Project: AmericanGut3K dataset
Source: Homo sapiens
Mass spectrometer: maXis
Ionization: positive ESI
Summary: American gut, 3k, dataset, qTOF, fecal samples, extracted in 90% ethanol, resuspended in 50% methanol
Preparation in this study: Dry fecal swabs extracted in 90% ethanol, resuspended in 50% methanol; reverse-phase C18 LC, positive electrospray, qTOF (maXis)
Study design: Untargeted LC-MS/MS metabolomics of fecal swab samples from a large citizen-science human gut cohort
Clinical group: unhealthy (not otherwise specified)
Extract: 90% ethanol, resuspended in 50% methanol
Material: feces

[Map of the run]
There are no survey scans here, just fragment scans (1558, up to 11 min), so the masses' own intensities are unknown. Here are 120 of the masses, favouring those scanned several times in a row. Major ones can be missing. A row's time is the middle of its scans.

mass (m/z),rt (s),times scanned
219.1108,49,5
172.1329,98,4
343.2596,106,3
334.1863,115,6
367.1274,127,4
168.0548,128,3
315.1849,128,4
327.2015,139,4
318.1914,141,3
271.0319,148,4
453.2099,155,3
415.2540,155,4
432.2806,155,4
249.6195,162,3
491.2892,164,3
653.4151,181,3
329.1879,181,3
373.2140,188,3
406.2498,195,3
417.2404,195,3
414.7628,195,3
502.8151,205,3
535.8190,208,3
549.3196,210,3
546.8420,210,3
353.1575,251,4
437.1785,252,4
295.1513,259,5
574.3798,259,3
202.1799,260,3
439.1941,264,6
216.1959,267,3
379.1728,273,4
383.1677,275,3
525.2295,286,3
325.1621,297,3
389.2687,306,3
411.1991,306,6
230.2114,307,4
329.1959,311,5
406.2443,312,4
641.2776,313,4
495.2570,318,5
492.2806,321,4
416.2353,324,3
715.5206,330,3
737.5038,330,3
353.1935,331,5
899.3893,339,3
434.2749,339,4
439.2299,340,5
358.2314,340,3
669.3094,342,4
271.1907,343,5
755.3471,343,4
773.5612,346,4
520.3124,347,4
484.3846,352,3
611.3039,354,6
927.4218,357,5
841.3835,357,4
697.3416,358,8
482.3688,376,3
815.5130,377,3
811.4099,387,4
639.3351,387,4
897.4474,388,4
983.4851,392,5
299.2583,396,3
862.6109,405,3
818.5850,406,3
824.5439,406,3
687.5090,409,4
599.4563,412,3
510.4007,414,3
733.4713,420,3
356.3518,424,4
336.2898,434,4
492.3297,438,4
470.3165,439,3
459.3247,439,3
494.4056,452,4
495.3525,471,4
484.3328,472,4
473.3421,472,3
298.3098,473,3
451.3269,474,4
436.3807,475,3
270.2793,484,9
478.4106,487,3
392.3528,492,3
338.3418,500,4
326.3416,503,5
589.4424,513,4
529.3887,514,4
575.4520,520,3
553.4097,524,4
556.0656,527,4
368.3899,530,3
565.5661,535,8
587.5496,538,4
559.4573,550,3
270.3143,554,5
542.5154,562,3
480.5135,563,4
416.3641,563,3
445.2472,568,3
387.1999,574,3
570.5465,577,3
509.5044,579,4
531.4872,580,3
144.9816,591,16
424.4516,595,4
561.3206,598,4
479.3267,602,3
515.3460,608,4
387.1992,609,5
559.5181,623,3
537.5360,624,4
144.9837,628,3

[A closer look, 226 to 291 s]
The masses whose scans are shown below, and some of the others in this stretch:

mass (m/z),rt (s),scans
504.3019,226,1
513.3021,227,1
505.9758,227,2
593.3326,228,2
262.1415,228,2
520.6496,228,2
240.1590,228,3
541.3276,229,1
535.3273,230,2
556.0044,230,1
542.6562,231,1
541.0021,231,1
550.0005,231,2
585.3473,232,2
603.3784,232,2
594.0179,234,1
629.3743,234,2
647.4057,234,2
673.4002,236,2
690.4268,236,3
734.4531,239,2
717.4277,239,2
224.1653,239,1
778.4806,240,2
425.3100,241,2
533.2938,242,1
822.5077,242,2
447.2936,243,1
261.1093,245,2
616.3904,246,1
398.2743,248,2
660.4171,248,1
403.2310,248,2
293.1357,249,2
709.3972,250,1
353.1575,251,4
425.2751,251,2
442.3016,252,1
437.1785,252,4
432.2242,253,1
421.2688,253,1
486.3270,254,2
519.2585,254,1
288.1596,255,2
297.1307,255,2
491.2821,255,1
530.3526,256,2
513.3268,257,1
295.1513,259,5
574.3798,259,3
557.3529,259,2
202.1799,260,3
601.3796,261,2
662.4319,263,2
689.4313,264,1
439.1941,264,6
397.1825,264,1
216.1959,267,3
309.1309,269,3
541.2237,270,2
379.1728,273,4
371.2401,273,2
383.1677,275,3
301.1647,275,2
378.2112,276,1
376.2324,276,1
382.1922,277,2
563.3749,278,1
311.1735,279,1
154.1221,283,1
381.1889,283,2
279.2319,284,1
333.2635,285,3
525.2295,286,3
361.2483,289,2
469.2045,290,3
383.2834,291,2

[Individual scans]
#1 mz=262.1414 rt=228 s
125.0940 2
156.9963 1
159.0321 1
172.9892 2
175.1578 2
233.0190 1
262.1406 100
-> Ion formula probably C13H21NNaO3+.

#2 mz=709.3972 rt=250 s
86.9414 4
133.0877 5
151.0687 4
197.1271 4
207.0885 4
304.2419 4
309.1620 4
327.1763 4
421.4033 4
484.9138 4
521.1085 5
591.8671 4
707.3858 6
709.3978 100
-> Ion formula probably C32H62NaO15+. Another ion of the same compound would help confirm this.

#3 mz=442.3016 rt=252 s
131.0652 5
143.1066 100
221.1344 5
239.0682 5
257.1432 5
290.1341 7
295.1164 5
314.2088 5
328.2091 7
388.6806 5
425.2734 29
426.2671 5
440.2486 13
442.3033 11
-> Tentatively CCCCCC(=O)OCCOCCOCCOCCOCCOCCOCCO (C20H40O9, [M+NH4]+). This scan alone may not settle the call. Estimated probability 0.66.
Candidates for C20H40O9 [M+NH4]+, with the chance of each:
CCCCCC(=O)OCCOCCOCCOCCOCCOCCOCCO 0.66
something else 0.34
Assigned peaks:
442.3033 precursor
426.2671 C19H40NO9+ (loss of CH4)
425.2734 C20H41O9+ (loss of NH3)
328.2091 C17H30NO5+
143.1066 C8H15O2+

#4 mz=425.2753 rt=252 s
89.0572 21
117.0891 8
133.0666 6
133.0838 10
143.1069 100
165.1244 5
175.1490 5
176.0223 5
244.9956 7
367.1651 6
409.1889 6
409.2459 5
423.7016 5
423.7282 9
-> Appears at about the same time as scan 3, and together they fit one molecule, C20H40O9, as [M+NH4]+ there and [M+H]+ here. The ion is then C20H41O9+.
Assigned peaks:
143.1069 C8H15O2+

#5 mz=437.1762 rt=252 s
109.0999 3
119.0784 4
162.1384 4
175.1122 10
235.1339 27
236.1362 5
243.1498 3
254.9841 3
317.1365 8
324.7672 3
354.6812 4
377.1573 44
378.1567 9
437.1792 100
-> Ion C20H30NaO9+, likely [M+Na]+ of C20H30O9; structure open. This scan alone may not settle the call. Estimated probability 0.92.
Candidates for C20H30O9 [M+Na]+, with the chance of each:
C=C(CCOC(C)=O)CC1CC(OC(C)=O)C(OC(C)=O)C(CCOC(C)=O)O1 0.06
C=CC(CC(COC(C)=O)OC(C)=O)OC(C=C)CC(COC(C)=O)OC(C)=O 0.04
something else 0.90
Assigned peaks:
437.1792 precursor
377.1573 C18H26NaO7+ (loss of C2H4O2)
175.1122 C12H15O+

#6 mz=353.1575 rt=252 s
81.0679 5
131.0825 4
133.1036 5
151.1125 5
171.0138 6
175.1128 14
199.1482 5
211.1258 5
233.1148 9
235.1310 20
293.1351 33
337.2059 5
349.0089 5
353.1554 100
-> Ion formula probably C16H26NaO7+. Estimated probability 0.81.
Candidates for C16H26O7 [M+Na]+, with the chance of each:
CC(=O)OCC1OC(C)C(OC(C)=O)C(OC(C)=O)C(C)C1C 0.08
CC(=O)OCC(C)C1OC(OC(C)=O)C(OC(C)=O)C(C)C1C 0.05
CC(=O)OCC(OC(C)=O)C(C)(C)C(OC(C)=O)C1OC1(C)C (in silico) 0.03
something else 0.84
Assigned peaks:
293.1351 C14H22NaO5+ (loss of C2H4O2)
233.1148 C12H18NaO3+
199.1482 C15H19+

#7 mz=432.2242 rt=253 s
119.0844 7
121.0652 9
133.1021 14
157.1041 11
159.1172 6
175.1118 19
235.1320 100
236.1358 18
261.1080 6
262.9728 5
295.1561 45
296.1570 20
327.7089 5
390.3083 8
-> Elutes with scan 5, and the two masses fit one molecule, C20H30O9, as [M+Na]+ there and [M+NH4]+ here. The ion is then C20H34NO9+.
Assigned peaks:
295.1561 C19H21NO2+•
235.1320 C14H19O3+
175.1118 C12H15O+
159.1172 C12H15+
121.0652 C8H9O+
119.0844 C9H11+

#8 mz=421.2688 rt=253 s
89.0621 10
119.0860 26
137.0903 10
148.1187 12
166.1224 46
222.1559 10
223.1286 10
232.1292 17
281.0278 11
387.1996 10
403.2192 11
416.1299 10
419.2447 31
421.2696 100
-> By mass alone: 119.0860 C9H11+. No formula scored well. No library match.

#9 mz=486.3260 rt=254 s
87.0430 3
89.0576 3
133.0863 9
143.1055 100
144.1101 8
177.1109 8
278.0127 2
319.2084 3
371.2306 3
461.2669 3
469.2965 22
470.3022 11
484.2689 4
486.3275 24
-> Ion formula probably C22H48NO10+. Another ion of the same compound would help confirm this. Estimated probability 0.74.
Assigned peaks:
486.3275 precursor
177.1109 C8H17O4+
143.1055 C8H15O2+
133.0863 C6H13O3+

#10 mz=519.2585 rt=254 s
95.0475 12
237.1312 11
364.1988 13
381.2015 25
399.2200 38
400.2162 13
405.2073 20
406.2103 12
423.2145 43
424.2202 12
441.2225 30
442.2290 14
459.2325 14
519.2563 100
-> The ion is C28H39O9+. This scan alone may not settle the call.

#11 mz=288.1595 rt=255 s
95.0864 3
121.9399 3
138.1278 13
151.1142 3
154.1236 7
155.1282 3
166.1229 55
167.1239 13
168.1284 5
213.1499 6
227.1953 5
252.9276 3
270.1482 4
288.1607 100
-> Ion C17H22NO3+, likely [M+H]+ of C17H21NO3; structure open. Estimated probability 0.83.
Assigned peaks:
288.1607 precursor
270.1482 C17H20NO2+ (loss of H2O)
213.1499 C15H19N+•
166.1229 C10H16NO+
138.1278 C9H16N+

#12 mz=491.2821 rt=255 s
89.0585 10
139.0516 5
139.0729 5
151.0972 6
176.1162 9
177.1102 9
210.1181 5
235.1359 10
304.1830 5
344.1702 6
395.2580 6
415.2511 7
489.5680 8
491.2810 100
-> Ion formula probably C22H44NaO10+. Another ion of the same compound would help confirm this.

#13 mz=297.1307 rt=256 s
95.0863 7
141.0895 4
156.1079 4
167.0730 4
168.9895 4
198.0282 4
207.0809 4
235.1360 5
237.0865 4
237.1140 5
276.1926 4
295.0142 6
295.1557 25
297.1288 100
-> Ion formula probably C13H22NaO6+. This scan alone may not settle the call.

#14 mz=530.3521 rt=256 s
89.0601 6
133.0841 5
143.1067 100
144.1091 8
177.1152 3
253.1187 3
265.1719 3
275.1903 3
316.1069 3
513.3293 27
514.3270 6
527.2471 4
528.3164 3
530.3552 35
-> Ion C24H52NO11+, likely [M+NH4]+ of C24H48O11; structure open. Estimated probability 0.92. Class: Fatty Acyls. This scan alone may not settle the call.
Candidates for C24H48O11 [M+NH4]+, with the chance of each:
CCCCCC(=O)OCCOCCOCCOCCOCCOCCOCCOCCOCCO 0.39
CCC(C)CC(=O)OCCOCCOCCOCCOCCOCCOCCOCCOCCO (in silico) 0.06
something else 0.55
Assigned peaks:
530.3552 precursor
143.1067 C8H15O2+
89.0601 C4H9O2+

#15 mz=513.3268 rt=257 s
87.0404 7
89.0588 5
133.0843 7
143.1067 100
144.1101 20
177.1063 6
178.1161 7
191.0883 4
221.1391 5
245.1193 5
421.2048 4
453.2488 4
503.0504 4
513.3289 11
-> Comes out with scan 14, and the two masses fit one molecule, C24H48O11, as [M+NH4]+ there and [M+H]+ here. That would make the ion C24H49O11+.
Assigned peaks:
513.3289 precursor
221.1391 C10H21O5+
143.1067 C8H15O2+
89.0588 C4H9O2+

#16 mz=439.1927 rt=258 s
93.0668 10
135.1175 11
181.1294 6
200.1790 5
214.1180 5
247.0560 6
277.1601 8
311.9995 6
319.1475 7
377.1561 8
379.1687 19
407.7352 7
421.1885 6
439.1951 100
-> Ion formula probably C20H32NaO9+. This scan alone may not settle the call.

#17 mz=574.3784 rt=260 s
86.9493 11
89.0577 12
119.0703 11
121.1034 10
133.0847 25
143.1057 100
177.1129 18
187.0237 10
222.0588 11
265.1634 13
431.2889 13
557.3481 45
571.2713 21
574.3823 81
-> Ion formula probably C26H56NO12+. Estimated probability 0.62.
Assigned peaks:
574.3823 precursor
265.1634 C12H25O6+
187.0237 C7H7O6+
143.1057 C8H15O2+
133.0847 C6H13O3+
119.0703 C5H11O3+

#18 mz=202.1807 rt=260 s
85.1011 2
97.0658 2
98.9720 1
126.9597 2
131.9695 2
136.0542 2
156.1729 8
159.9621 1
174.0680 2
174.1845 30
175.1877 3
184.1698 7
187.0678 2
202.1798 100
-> Ion C11H24NO2+, likely [M+H]+ of C11H23NO2; structure open. This scan alone may not settle the call. Estimated probability 0.84.
Assigned peaks:
202.1798 precursor
184.1698 C11H22NO+ (loss of H2O)
174.1845 C10H24NO+ (loss of CO)
85.1011 C6H13+

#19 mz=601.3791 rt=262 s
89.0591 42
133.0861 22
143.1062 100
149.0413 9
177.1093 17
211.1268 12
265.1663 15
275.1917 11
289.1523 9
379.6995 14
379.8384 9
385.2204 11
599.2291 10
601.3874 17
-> Ion formula probably C28H57O13+. This scan alone may not settle the call. Estimated probability 0.87.
Assigned peaks:
143.1062 C8H15O2+
133.0861 C6H13O3+
89.0591 C4H9O2+

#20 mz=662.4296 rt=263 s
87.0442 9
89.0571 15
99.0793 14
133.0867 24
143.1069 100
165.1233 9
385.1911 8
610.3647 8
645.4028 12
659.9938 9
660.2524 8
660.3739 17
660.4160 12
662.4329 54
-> Ion C30H64NO14+, likely [M+NH4]+ of C30H60O14; structure open. This scan alone may not settle the call. Estimated probability 0.92.
Candidates for C30H60O14 [M+NH4]+, with the chance of each:
CCCCCC(=O)OCCOCCOCCOCCOCCOCCOCCOCCOCCOCCOCCOCCO 0.38
something else 0.62
Assigned peaks:
662.4329 precursor
645.4028 C30H61O14+ (loss of NH3)
143.1069 C8H15O2+
133.0867 C6H13O3+
99.0793 C6H11O+
87.0442 C4H7O2+

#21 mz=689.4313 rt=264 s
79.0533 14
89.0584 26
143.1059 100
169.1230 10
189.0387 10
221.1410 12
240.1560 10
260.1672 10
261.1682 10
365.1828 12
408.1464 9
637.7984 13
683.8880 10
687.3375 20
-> Ion formula probably C32H65O15+. Another ion of the same compound would help confirm this. Estimated probability 0.71.
Assigned peaks:
261.1682 C13H25O5+
189.0387 C7H9O6+
169.1230 C10H17O2+
143.1059 C8H15O2+
79.0533 C6H7+

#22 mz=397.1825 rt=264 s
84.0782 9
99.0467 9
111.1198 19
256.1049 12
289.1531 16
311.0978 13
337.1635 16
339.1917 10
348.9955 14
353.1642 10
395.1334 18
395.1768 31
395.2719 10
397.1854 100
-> Ion formula probably C18H30NaO8+. The call may need more than this one scan. Much of the strong signal is not assigned to this ion.

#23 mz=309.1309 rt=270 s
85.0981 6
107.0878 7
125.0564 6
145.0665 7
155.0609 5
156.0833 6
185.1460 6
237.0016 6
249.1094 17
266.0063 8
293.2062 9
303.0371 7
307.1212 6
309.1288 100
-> Ion formula probably C14H22NaO6+.

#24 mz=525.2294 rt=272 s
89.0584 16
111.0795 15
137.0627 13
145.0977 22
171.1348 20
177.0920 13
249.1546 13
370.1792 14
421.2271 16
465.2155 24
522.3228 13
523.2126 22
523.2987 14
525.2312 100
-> Ion formula probably C24H38NaO11+. This scan alone may not settle the call.

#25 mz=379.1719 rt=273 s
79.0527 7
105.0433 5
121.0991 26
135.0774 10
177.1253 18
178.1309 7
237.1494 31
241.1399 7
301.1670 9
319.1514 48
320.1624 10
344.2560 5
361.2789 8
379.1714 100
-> Ion C18H28NaO7+, likely [M+Na]+ of C18H28O7; structure open. Estimated probability 0.92. Class: Carboxylic acids and derivatives. This scan alone may not settle the call.
Assigned peaks:
379.1714 precursor
320.1624 C18H24O5+•
319.1514 C16H24NaO5+ (loss of C2H4O2)
241.1399 C11H22NaO4+
237.1494 C14H21O3+
177.1253 C10H18NaO+
135.0774 C7H12NaO+

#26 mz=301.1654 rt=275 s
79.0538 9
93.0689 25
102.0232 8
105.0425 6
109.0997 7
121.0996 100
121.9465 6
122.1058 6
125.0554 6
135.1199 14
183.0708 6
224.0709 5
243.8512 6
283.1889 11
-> Ion formula probably C15H25O6+. This scan alone may not settle the call. Much of the strong signal is not assigned to this ion.

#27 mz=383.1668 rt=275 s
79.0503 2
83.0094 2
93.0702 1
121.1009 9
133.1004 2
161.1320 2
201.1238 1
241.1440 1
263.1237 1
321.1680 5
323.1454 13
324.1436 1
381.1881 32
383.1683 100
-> Ion C17H28NaO8+, likely [M+Na]+ of C17H28O8; structure open.

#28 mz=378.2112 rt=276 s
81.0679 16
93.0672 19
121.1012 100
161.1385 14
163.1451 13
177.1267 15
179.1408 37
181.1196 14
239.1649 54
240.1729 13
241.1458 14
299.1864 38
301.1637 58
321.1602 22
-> Comes out with scan 27, and the two masses fit one molecule, C17H28O8, as [M+Na]+ there and [M+NH4]+ here. The ion is then C17H32NO8+.
Assigned peaks:
301.1637 C15H25O6+ (loss of C2H7NO2)
299.1864 C16H27O5+ (loss of CH5NO3)
241.1458 C16H19NO+•
239.1649 C14H23O3+
177.1267 C12H17O+
121.1012 C9H13+

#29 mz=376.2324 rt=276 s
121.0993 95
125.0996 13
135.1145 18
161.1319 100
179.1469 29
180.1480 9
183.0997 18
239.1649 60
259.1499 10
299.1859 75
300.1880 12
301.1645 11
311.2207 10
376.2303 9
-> Ion C18H34NO7+, likely [M+NH4]+ of C18H30O7; structure open. This scan alone may not settle the call. Estimated probability 0.89.
Assigned peaks:
376.2303 precursor
301.1645 C15H25O6+ (loss of C3H9NO)
299.1859 C16H27O5+ (loss of C2H7NO2)
239.1649 C14H23O3+
161.1319 C12H17+

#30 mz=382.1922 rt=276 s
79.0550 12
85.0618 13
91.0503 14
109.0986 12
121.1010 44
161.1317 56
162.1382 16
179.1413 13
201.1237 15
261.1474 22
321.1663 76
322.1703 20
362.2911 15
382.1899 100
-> By mass alone: 161.1317 C12H17+, 121.1010 C9H13+, 79.0550 C6H7+. No formula scored well. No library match.

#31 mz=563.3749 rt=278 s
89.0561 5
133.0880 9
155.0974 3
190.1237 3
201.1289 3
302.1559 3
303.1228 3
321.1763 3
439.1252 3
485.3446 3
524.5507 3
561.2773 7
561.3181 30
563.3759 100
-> Ion formula probably C27H56NaO10+. Another ion of the same compound would help confirm this.

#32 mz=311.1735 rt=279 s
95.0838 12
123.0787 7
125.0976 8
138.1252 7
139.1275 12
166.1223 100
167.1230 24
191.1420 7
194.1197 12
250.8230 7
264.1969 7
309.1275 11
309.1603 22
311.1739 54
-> Tentative formulas, best first: C19H23N2O2+ 0.73. The first would be C19H22N2O2 as [M+H]+. If C19H23N2O2+: assigned product ions: 191.1420 C13H19O+, 166.1223 C10H16NO+. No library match.

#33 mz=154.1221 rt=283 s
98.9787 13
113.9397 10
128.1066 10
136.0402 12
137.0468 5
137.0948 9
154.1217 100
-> Ion formula probably C9H16NO+.

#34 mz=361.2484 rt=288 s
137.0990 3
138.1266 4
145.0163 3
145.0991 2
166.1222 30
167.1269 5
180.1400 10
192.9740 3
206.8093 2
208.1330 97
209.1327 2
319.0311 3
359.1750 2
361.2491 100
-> Tentative formulas, best first: C21H33N2O3+ 0.34. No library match.

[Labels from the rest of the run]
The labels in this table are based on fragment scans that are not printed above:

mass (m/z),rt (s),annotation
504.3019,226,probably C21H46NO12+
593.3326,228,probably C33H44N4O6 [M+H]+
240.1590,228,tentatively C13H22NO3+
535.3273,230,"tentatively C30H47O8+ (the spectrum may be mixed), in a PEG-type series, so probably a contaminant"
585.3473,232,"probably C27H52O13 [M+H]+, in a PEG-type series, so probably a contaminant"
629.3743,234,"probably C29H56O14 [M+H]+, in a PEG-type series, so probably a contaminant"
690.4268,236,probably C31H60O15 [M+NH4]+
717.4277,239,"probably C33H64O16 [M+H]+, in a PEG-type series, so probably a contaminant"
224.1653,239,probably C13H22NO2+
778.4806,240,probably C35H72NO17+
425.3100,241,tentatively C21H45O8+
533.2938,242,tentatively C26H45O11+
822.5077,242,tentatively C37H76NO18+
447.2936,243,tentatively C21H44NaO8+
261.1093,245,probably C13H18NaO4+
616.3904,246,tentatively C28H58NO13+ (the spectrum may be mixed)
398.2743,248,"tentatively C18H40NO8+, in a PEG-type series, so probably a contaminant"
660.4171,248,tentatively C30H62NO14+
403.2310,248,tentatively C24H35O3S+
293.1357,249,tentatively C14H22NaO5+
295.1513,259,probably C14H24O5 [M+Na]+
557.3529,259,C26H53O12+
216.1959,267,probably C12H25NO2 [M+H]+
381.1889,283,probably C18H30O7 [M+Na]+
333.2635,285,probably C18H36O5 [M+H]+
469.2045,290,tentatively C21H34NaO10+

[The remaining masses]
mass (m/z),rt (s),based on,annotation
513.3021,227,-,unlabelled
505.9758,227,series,"likely an ethoxylated polymer, in a series with steps of C2H4O"
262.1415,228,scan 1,tentatively C13H21NNaO3+
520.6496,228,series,"likely an ethoxylated polymer, in a series with steps of C2H4O"
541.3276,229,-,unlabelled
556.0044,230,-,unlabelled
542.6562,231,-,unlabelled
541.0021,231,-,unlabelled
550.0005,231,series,"likely an ethoxylated polymer, in a series with steps of C2H4O"
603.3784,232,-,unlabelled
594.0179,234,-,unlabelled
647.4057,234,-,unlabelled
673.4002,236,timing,probably [M+H]+ of the molecule that gives 690.4268 (C31H60O15)
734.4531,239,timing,"probably [M+NH4]+ of the molecule that gives 717.4277 (C33H64O16), in a PEG-type series, so probably a contaminant"
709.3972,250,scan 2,tentatively C32H62NaO15+
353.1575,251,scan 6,tentatively C16H26NaO7+
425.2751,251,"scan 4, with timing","probably [M+H]+ of the molecule that gives 442.3016 (tentatively CCCCCC(=O)OCCOCCOCCOCCOCCOCCOCCO), usually a lab contaminant"
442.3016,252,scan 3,"tentatively CCCCCC(=O)OCCOCCOCCOCCOCCOCCOCCO, C20H40O9 [M+NH4]+, usually a lab contaminant"
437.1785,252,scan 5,probably C20H30O9 [M+Na]+
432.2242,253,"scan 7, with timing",probably [M+NH4]+ of the molecule that gives 437.1785 (C20H30O9)
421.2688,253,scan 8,unlabelled
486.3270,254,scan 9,"tentatively C22H48NO10+, in a PEG-type series, so probably a contaminant"
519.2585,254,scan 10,probably C28H39O9+
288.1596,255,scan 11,probably C17H21NO3 [M+H]+
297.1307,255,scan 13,tentatively C13H22NaO6+
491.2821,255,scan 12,tentatively C22H44NaO10+
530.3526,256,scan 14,"probably C24H48O11 [M+NH4]+, in a PEG-type series, so probably a contaminant"
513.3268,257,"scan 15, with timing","probably [M+H]+ of the molecule that gives 530.3526 (C24H48O11), in a PEG-type series, so probably a contaminant"
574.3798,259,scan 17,"tentatively C26H56NO12+, in a PEG-type series, so probably a contaminant"
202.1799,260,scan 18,probably C11H23NO2 [M+H]+
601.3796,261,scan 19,tentatively C28H57O13+
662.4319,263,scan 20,probably C30H60O14 [M+NH4]+
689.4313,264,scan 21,tentatively C32H65O15+
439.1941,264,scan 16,tentatively C20H32NaO9+
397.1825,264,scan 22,tentatively C18H30NaO8+ (the spectrum may be mixed)
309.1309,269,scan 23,tentatively C14H22NaO6+
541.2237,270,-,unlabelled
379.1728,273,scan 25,probably C18H28O7 [M+Na]+
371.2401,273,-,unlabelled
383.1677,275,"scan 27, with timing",probably [M+Na]+ of the molecule that gives 378.2112 (C17H28O8)
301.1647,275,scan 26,tentatively C15H25O6+ (the spectrum may be mixed)
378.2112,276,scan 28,probably C17H28O8 [M+NH4]+
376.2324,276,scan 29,probably C18H30O7 [M+NH4]+
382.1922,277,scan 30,unlabelled
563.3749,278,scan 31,tentatively C27H56NaO10+
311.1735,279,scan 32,unlabelled
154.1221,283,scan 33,tentatively C9H16NO+
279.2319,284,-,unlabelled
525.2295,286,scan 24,tentatively C24H38NaO11+
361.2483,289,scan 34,unlabelled
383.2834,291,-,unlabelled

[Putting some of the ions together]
- At 236 s, 2 masses probably come from one molecule, C31H60O15: 690.4268 [M+NH4]+ and 673.4002 [M+H]+.
- At 239 s, 2 masses probably come from one molecule, C33H64O16, in a PEG-type series, so probably a contaminant: 717.4277 [M+H]+ and 734.4531 [M+NH4]+.
- At 252 s, 2 masses probably come from one molecule, tentatively CCCCCC(=O)OCCOCCOCCOCCOCCOCCOCCO (C20H40O9), usually a lab contaminant: 442.3016 [M+NH4]+ and 425.2751 [M+H]+.
- At 252 s, 2 masses probably come from one molecule, C20H30O9: 437.1785 [M+Na]+ and 432.2242 [M+NH4]+.
- At 256 s, 2 masses probably come from one molecule, C24H48O11, in a PEG-type series, so probably a contaminant: 530.3526 [M+NH4]+ and 513.3268 [M+H]+.
- At 276 s, 2 masses probably come from one molecule, C17H28O8: 378.2112 [M+NH4]+ and 383.1677 [M+Na]+.